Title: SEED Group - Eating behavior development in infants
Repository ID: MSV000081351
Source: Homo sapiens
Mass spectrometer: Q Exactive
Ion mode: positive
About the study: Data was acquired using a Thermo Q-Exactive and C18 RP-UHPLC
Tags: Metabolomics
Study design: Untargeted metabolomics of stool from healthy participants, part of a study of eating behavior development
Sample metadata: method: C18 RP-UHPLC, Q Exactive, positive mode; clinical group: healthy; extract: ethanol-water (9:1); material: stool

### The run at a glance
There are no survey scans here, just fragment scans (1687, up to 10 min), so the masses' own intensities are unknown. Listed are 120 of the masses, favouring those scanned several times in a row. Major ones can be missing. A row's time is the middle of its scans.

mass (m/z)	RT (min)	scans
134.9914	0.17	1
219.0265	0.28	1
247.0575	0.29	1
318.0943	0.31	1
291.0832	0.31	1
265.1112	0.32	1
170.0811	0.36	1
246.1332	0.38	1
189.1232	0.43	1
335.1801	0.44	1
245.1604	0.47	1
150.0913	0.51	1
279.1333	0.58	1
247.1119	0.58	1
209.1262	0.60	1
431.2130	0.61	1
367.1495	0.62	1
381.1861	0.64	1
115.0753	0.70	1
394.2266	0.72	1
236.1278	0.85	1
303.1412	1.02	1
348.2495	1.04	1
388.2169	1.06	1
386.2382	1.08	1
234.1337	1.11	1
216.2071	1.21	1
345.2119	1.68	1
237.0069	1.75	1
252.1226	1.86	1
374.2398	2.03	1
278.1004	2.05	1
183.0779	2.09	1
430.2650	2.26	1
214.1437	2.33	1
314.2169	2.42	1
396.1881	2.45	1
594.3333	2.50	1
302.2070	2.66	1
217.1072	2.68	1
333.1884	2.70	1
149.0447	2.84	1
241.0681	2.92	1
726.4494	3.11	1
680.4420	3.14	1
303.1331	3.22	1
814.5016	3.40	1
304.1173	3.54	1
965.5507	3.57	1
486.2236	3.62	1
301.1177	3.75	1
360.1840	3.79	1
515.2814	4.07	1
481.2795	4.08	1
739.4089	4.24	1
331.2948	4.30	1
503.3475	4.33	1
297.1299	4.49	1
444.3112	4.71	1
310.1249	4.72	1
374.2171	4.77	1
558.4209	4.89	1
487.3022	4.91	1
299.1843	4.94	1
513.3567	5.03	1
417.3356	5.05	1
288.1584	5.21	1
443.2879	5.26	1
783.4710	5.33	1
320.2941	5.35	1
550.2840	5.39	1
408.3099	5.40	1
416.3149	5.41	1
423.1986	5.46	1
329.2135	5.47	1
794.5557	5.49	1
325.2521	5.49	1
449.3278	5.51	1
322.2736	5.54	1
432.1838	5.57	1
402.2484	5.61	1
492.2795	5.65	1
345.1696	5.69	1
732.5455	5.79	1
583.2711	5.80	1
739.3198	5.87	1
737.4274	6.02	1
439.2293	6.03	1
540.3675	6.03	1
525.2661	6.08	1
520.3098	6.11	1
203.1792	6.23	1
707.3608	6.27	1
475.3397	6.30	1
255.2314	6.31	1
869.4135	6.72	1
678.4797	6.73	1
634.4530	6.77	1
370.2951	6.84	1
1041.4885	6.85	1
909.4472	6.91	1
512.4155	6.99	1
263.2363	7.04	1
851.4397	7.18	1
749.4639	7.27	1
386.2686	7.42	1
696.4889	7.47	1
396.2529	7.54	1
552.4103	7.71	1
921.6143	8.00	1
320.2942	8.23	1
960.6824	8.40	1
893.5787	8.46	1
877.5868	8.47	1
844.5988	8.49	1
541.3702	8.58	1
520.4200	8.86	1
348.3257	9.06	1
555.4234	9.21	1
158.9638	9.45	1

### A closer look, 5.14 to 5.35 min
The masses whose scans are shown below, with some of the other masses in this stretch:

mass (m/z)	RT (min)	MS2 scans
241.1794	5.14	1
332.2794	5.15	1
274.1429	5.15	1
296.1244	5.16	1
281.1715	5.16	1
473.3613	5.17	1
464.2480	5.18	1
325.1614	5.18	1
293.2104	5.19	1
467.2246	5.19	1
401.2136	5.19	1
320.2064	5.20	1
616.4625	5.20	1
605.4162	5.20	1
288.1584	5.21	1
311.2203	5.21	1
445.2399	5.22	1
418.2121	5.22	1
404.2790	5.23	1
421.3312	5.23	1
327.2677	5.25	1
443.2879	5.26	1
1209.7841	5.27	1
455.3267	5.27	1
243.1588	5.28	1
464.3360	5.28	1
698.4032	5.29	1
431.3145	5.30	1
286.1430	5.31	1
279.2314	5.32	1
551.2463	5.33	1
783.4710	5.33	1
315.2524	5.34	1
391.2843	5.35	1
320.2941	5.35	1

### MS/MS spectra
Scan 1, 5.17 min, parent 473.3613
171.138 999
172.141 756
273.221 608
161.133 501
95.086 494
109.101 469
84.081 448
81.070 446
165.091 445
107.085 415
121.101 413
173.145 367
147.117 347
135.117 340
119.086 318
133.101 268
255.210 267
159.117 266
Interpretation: Small ions: 171.138 C10H19O2+, 161.133 C12H17+, 109.101 C8H13+, 95.086 C7H11+, 84.081 C5H10N+. Formula: undetermined. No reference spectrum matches.

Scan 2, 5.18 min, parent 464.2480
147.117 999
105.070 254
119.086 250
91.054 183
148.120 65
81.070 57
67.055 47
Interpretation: Peaks explained: 147.117 C11H15+, 119.086 C9H11+, 105.070 C8H9+. Likely formula C21H34O10 ([M+NH4]+, ion C21H38NO10+). Estimated probability 0.95. Class: Carboxylic acids and derivatives.

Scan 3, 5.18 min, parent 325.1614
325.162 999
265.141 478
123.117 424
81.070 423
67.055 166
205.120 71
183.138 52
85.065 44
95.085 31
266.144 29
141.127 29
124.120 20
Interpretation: Fragments: 265.141 C13H22NaO4+, 205.120 C11H18NaO2+, 183.138 C11H19O2+, 123.117 C9H15+, 81.070 C6H9+, 67.055 C5H7+. Likely formula C15H26O6 ([M+Na]+, ion C15H26NaO6+). Estimated probability 1.00. Class: Carboxylic acids and derivatives.
Candidates for C15H26O6 [M+Na]+, with the chance of each:
  (3,6-diacetyloxy-2,4-dimethylheptyl) acetate, CC(=O)OCC(C)C(OC(C)=O)C(C)CC(C)OC(C)=O (0.05)
  [(3R,4S,6R)-4,6-diacetyloxy-7-methyloctan-3-yl] acetate, CCC(OC(C)=O)C(CC(OC(C)=O)C(C)C)OC(C)=O (0.04)
  CCCCCC(OC(C)=O)C(CCOC(C)=O)OC(C)=O (in silico) (0.03)
  other (0.88)

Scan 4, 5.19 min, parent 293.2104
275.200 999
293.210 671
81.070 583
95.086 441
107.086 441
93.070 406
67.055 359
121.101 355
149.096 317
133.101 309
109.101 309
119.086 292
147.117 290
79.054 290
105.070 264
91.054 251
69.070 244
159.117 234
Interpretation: Assigned product ions: 275.200 C18H27O2+, 107.086 C8H11+, 95.086 C7H11+, 81.070 C6H9+. Composition C18H29O3+; not identified further. Estimated probability 1.00. Class: Fatty Acyls.

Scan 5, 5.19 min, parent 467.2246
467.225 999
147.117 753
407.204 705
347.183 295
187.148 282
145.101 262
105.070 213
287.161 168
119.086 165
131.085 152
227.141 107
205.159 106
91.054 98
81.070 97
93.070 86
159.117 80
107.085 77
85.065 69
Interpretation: Precursor loses C2H4O2 to 407.204, C6H12O6 to 287.161. Fragments: 407.204 C20H32NaO7+, 147.117 C11H15+. Likely formula C22H36O9 ([M+Na]+, ion C22H36NaO9+). Estimated probability 0.85.

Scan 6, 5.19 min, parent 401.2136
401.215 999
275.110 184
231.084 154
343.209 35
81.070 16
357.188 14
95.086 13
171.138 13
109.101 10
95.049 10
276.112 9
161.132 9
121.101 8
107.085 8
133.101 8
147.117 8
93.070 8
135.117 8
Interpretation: Fragment formulas: 343.209 C16H32NaO6+, 275.110 C10H20NaO7+, 231.084 C8H16NaO6+. Likely formula C18H34O8 ([M+Na]+, ion C18H34NaO8+). Estimated probability 0.96. Class: Carboxylic acids and derivatives.
Candidates for C18H34O8 [M+Na]+, with the chance of each:
  CCCCCCCC(=O)OCCOCCOCCOCCOCC(=O)O (0.48)
  CCCCC(CC)C(=O)OCCOCCOCCOCCOCC(=O)O (0.25)
  other (0.27)

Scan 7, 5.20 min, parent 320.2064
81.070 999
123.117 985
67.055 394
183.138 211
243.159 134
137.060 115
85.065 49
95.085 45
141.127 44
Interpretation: Comes out with scan 3, and the two masses fit one molecule, C15H26O6, as [M+Na]+ there and [M+NH4]+ here. So this ion is probably C15H30NO6+.
Candidates for C15H26O6 [M+NH4]+, with the chance of each:
  2,2-bis(acetyloxymethyl)heptyl acetate, CCCCCC(COC(C)=O)(COC(C)=O)COC(C)=O (0.32)
  (6,7-diacetyloxy-5-ethylheptyl) acetate, CCC(CCCCOC(C)=O)C(COC(C)=O)OC(C)=O (0.04)
  CCCCCCC(OC(C)=O)C(COC(C)=O)OC(C)=O (in silico) (0.04)
  other (0.60)

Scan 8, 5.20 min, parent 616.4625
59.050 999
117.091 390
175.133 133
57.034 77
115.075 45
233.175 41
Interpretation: Peaks explained: 175.133 C9H19O3+, 117.091 C6H13O2+, 59.050 C3H7O+, 57.034 C3H5O+. Likely PPG (10), CC(O)COC(C)COC(C)COC(C)COC(C)COC(C)COC(C)COC(C)COC(C)COC(C)CO (C30H62O11, [M+NH4]+). Estimated probability 0.81. Class: Organooxygen compounds.
Candidates for C30H62O11 [M+NH4]+, with the chance of each:
  PPG (10), CC(O)COC(C)COC(C)COC(C)COC(C)COC(C)COC(C)COC(C)COC(C)COC(C)CO (0.81)
  CC(O)COC(C)COC(C)COC(C)COC(C)COCC(C)OCC(C)OCC(C)OCC(C)OCC(C)O (0.06)
  other (0.13)

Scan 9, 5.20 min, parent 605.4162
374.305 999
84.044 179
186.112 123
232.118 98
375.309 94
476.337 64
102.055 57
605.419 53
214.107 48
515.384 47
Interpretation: Assigned ions: 476.337 C28H46NO5+, 374.305 C24H40NO2+, 232.118 C10H18NO5+, 186.112 C9H16NO3+, 102.055 C4H8NO2+, 84.044 C4H6NO+. Ion formula probably C34H57N2O7+. Estimated probability 0.53.

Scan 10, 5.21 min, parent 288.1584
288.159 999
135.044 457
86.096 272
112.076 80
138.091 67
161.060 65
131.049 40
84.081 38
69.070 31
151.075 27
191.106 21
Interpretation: Diagnostic: 135.044 methylenedioxybenzyl or methoxybenzoyl. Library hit: Piperanine; C17H21NO3; [M+H]+; O=C(C=CCCc1ccc2c(c1)OCO2)N1CCCCC1. Compound class: Organoheterocyclic compounds > Benzodioxoles.

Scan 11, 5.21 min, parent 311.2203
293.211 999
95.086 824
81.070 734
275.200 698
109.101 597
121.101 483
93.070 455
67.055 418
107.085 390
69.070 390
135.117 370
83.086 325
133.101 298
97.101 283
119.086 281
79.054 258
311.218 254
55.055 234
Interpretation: Fragments: 293.211 C18H29O3+, 275.200 C18H27O2+, 121.101 C9H13+, 109.101 C8H13+, 95.086 C7H11+, 81.070 C6H9+. Composition C18H31O4+; not identified further. Estimated probability 1.00.

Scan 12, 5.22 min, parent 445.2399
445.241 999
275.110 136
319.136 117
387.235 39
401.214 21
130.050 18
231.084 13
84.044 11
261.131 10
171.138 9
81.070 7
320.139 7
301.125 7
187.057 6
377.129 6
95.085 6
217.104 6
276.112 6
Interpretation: Fragments: 401.214 C18H34NaO8+, 387.235 C18H36NaO7+, 319.136 C12H24NaO8+, 275.110 C10H20NaO7+, 261.131 C10H22NaO6+, 231.084 C8H16NaO6+. Likely formula C20H38O9 ([M+Na]+, ion C20H38NaO9+). Estimated probability 0.97.
Candidates for C20H38O9 [M+Na]+, with the chance of each:
  CCCCCCCC(=O)OCCOCCOCCOCCOCCOCC(=O)O (0.49)
  CCCCC(CC)C(=O)OCCOCCOCCOCCOCCOCC(=O)O (0.22)
  other (0.29)

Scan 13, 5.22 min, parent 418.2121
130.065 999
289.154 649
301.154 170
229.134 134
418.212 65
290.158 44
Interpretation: Fragments: 301.154 C17H21N2O3+, 289.154 C16H21N2O3+, 229.134 C14H17N2O+, 130.065 C9H8N+. Likely formula C25H27N3O3 ([M+H]+, ion C25H28N3O3+). Estimated probability 0.89.

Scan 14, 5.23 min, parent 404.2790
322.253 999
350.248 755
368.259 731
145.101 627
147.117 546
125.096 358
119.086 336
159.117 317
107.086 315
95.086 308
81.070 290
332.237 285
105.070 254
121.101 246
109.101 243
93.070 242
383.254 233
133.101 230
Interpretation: Fragment formulas: 350.248 C24H32NO+, 322.253 C23H32N+. Likely formula C24H37NO4 ([M+H]+, ion C24H38NO4+). Estimated probability 0.93. Class: Steroids and steroid derivatives.

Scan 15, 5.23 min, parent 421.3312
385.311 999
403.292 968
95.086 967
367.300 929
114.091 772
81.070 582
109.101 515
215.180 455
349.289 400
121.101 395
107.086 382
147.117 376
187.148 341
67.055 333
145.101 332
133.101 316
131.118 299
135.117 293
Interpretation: Precursor loses 2 H2O to 385.311, 3 H2O to 367.300. Small ions: 121.101 C9H13+, 114.091 C6H12NO+, 109.101 C8H13+, 95.086 C7H11+, 81.070 C6H9+. Formula: undetermined. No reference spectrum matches.

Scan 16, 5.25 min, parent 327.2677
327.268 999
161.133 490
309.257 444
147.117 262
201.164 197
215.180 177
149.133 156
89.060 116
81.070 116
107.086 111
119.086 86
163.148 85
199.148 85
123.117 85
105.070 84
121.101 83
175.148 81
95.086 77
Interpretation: Fragment formulas: 309.257 C23H33+, 161.133 C12H17+. Composition C23H35O+; not identified further. Estimated probability 1.00. Class: Steroids and steroid derivatives.
Candidates for C23H34O [M+H]+, with the chance of each:
  C=C1C=CCC23CCC4C(CCC5CC(O)CCC54C)C2CCC13 (0.07)
  C#CC(C)C1CCC2C3CC=C4CC(O)CCC4(C)C3CCC12C (0.06)
  CC1CC(O)CC2CCC3=C4CCC5CCCCC5C4=CCC3C12 (0.03)
  other (0.84)

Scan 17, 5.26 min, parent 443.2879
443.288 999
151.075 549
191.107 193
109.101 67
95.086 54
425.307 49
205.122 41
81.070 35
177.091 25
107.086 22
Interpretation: Ion formula probably C24H40N2NaO4+. This ion alone may not settle the call. Estimated probability 0.75.

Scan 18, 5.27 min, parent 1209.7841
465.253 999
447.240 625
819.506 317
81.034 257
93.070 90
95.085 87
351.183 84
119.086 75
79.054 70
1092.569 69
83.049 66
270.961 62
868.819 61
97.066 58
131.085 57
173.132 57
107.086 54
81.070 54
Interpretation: Small ions: 119.086 C9H11+, 95.085 C7H11+, 93.070 C7H9+, 81.034 C5H5O+, 79.054 C6H7+. Formula: undetermined. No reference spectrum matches.

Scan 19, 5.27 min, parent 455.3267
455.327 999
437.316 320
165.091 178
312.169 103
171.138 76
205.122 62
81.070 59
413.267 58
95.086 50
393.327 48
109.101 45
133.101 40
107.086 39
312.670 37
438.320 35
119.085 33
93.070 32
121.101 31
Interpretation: Fragments: 437.316 C28H41N2O2+, 205.122 C13H17O2+, 171.138 C10H19O2+, 165.091 C10H13O2+. Composition C28H43N2O3+; not identified further. Estimated probability 1.00.

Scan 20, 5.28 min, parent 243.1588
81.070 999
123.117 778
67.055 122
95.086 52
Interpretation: Peaks explained: 123.117 C9H15+, 95.086 C7H11+, 81.070 C6H9+, 67.055 C5H7+. Likely formula C13H22O4 ([M+H]+, ion C13H23O4+). Estimated probability 0.94.

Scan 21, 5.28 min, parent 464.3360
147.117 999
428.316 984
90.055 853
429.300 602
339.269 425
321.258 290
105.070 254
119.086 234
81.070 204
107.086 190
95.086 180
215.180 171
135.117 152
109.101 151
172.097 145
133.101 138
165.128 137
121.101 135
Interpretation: Fragments: 429.300 C27H41O4+, 428.316 C27H42NO3+, 339.269 C24H35O+, 321.258 C24H33+, 147.117 C11H15+, 90.055 C3H8NO2+. Composition C27H46NO5+; not identified further. Estimated probability 1.00.

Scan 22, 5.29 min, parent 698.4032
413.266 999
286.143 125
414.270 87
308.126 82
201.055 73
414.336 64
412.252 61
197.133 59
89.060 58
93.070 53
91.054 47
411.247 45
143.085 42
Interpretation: Small ions: 93.070 C7H9+, 89.060 C4H9O2+. Ranked ion formulas (unconfirmed): C36H61NO10P+ 0.11. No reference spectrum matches.

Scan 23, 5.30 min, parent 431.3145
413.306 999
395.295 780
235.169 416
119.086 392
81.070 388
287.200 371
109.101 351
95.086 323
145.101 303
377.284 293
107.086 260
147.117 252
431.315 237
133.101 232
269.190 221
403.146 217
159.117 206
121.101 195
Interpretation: Assigned product ions: 413.306 C27H41O3+, 395.295 C27H39O2+, 235.169 C15H23O2+. Composition C27H43O4+; not identified further. Estimated probability 0.99. Class: Steroids and steroid derivatives.

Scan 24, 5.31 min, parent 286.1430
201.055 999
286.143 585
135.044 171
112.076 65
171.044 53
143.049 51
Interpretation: Assigned ions: 201.055 C12H9O3+, 135.044 C8H7O2+. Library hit: Piperine; C17H19NO3; [M+H]+; O=C(C=CC=Cc1ccc2c(c1)OCO2)N1CCCCC1.

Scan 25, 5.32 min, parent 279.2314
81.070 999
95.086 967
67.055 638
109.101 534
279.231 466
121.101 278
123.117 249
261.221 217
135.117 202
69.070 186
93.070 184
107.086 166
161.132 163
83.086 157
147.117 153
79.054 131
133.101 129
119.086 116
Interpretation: Assigned product ions: 95.086 C7H11+, 81.070 C6H9+. Composition C18H31O2+; not identified further. Estimated probability 1.00. Class: Fatty Acyls.

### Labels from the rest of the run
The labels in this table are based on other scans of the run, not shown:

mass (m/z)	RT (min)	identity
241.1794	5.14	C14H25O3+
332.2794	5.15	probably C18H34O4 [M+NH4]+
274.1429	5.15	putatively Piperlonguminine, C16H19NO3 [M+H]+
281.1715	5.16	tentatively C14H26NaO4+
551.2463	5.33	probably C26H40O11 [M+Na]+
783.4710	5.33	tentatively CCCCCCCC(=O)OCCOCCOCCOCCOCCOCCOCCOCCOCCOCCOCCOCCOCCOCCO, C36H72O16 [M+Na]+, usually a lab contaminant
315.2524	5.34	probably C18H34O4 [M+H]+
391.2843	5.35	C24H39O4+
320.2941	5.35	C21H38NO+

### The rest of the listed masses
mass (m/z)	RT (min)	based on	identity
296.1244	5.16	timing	probably [M+Na]+ of the molecule that gives 274.1429 (putatively Piperlonguminine)
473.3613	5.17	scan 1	not assigned
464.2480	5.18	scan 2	probably C21H34O10 [M+NH4]+
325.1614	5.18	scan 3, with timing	probably [M+Na]+ of the molecule that gives 320.2064 (C15H26O6)
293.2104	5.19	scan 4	C18H29O3+
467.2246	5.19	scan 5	probably C22H36O9 [M+Na]+
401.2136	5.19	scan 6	probably C18H34O8 [M+Na]+
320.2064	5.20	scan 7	probably C15H26O6 [M+NH4]+
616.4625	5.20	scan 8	likely PPG (10), C30H62O11 [M+NH4]+, usually a lab contaminant
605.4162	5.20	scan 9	tentatively C34H57N2O7+
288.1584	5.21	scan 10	putatively Piperanine, C17H21NO3 [M+H]+
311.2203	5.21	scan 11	C18H31O4+
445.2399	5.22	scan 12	probably C20H38O9 [M+Na]+
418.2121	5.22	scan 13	probably C25H27N3O3 [M+H]+
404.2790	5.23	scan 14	probably C24H37NO4 [M+H]+
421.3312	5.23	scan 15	not assigned
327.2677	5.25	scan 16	C23H35O+
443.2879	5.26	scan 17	tentatively C24H40N2NaO4+
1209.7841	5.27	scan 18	not assigned
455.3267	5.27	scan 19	C28H43N2O3+
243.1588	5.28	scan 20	probably C13H22O4 [M+H]+
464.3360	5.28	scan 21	C27H46NO5+
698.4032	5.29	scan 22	not assigned
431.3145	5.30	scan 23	C27H43O4+
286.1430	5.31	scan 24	putatively Piperine, C17H19NO3 [M+H]+
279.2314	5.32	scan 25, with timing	probably [M+H-2H2O]+ of the molecule that gives 315.2524 (C18H34O4)

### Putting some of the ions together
- At 5.15 min, 2 masses probably come from one molecule, putatively Piperlonguminine (C16H19NO3): 274.1429 [M+H]+ and 296.1244 [M+Na]+.
- At 5.20 min, 2 masses probably come from one molecule, C15H26O6: 320.2064 [M+NH4]+ and 325.1614 [M+Na]+.
- At 5.34 min, 2 masses probably come from one molecule, C18H34O4: 315.2524 [M+H]+ and 279.2314 [M+H-2H2O]+.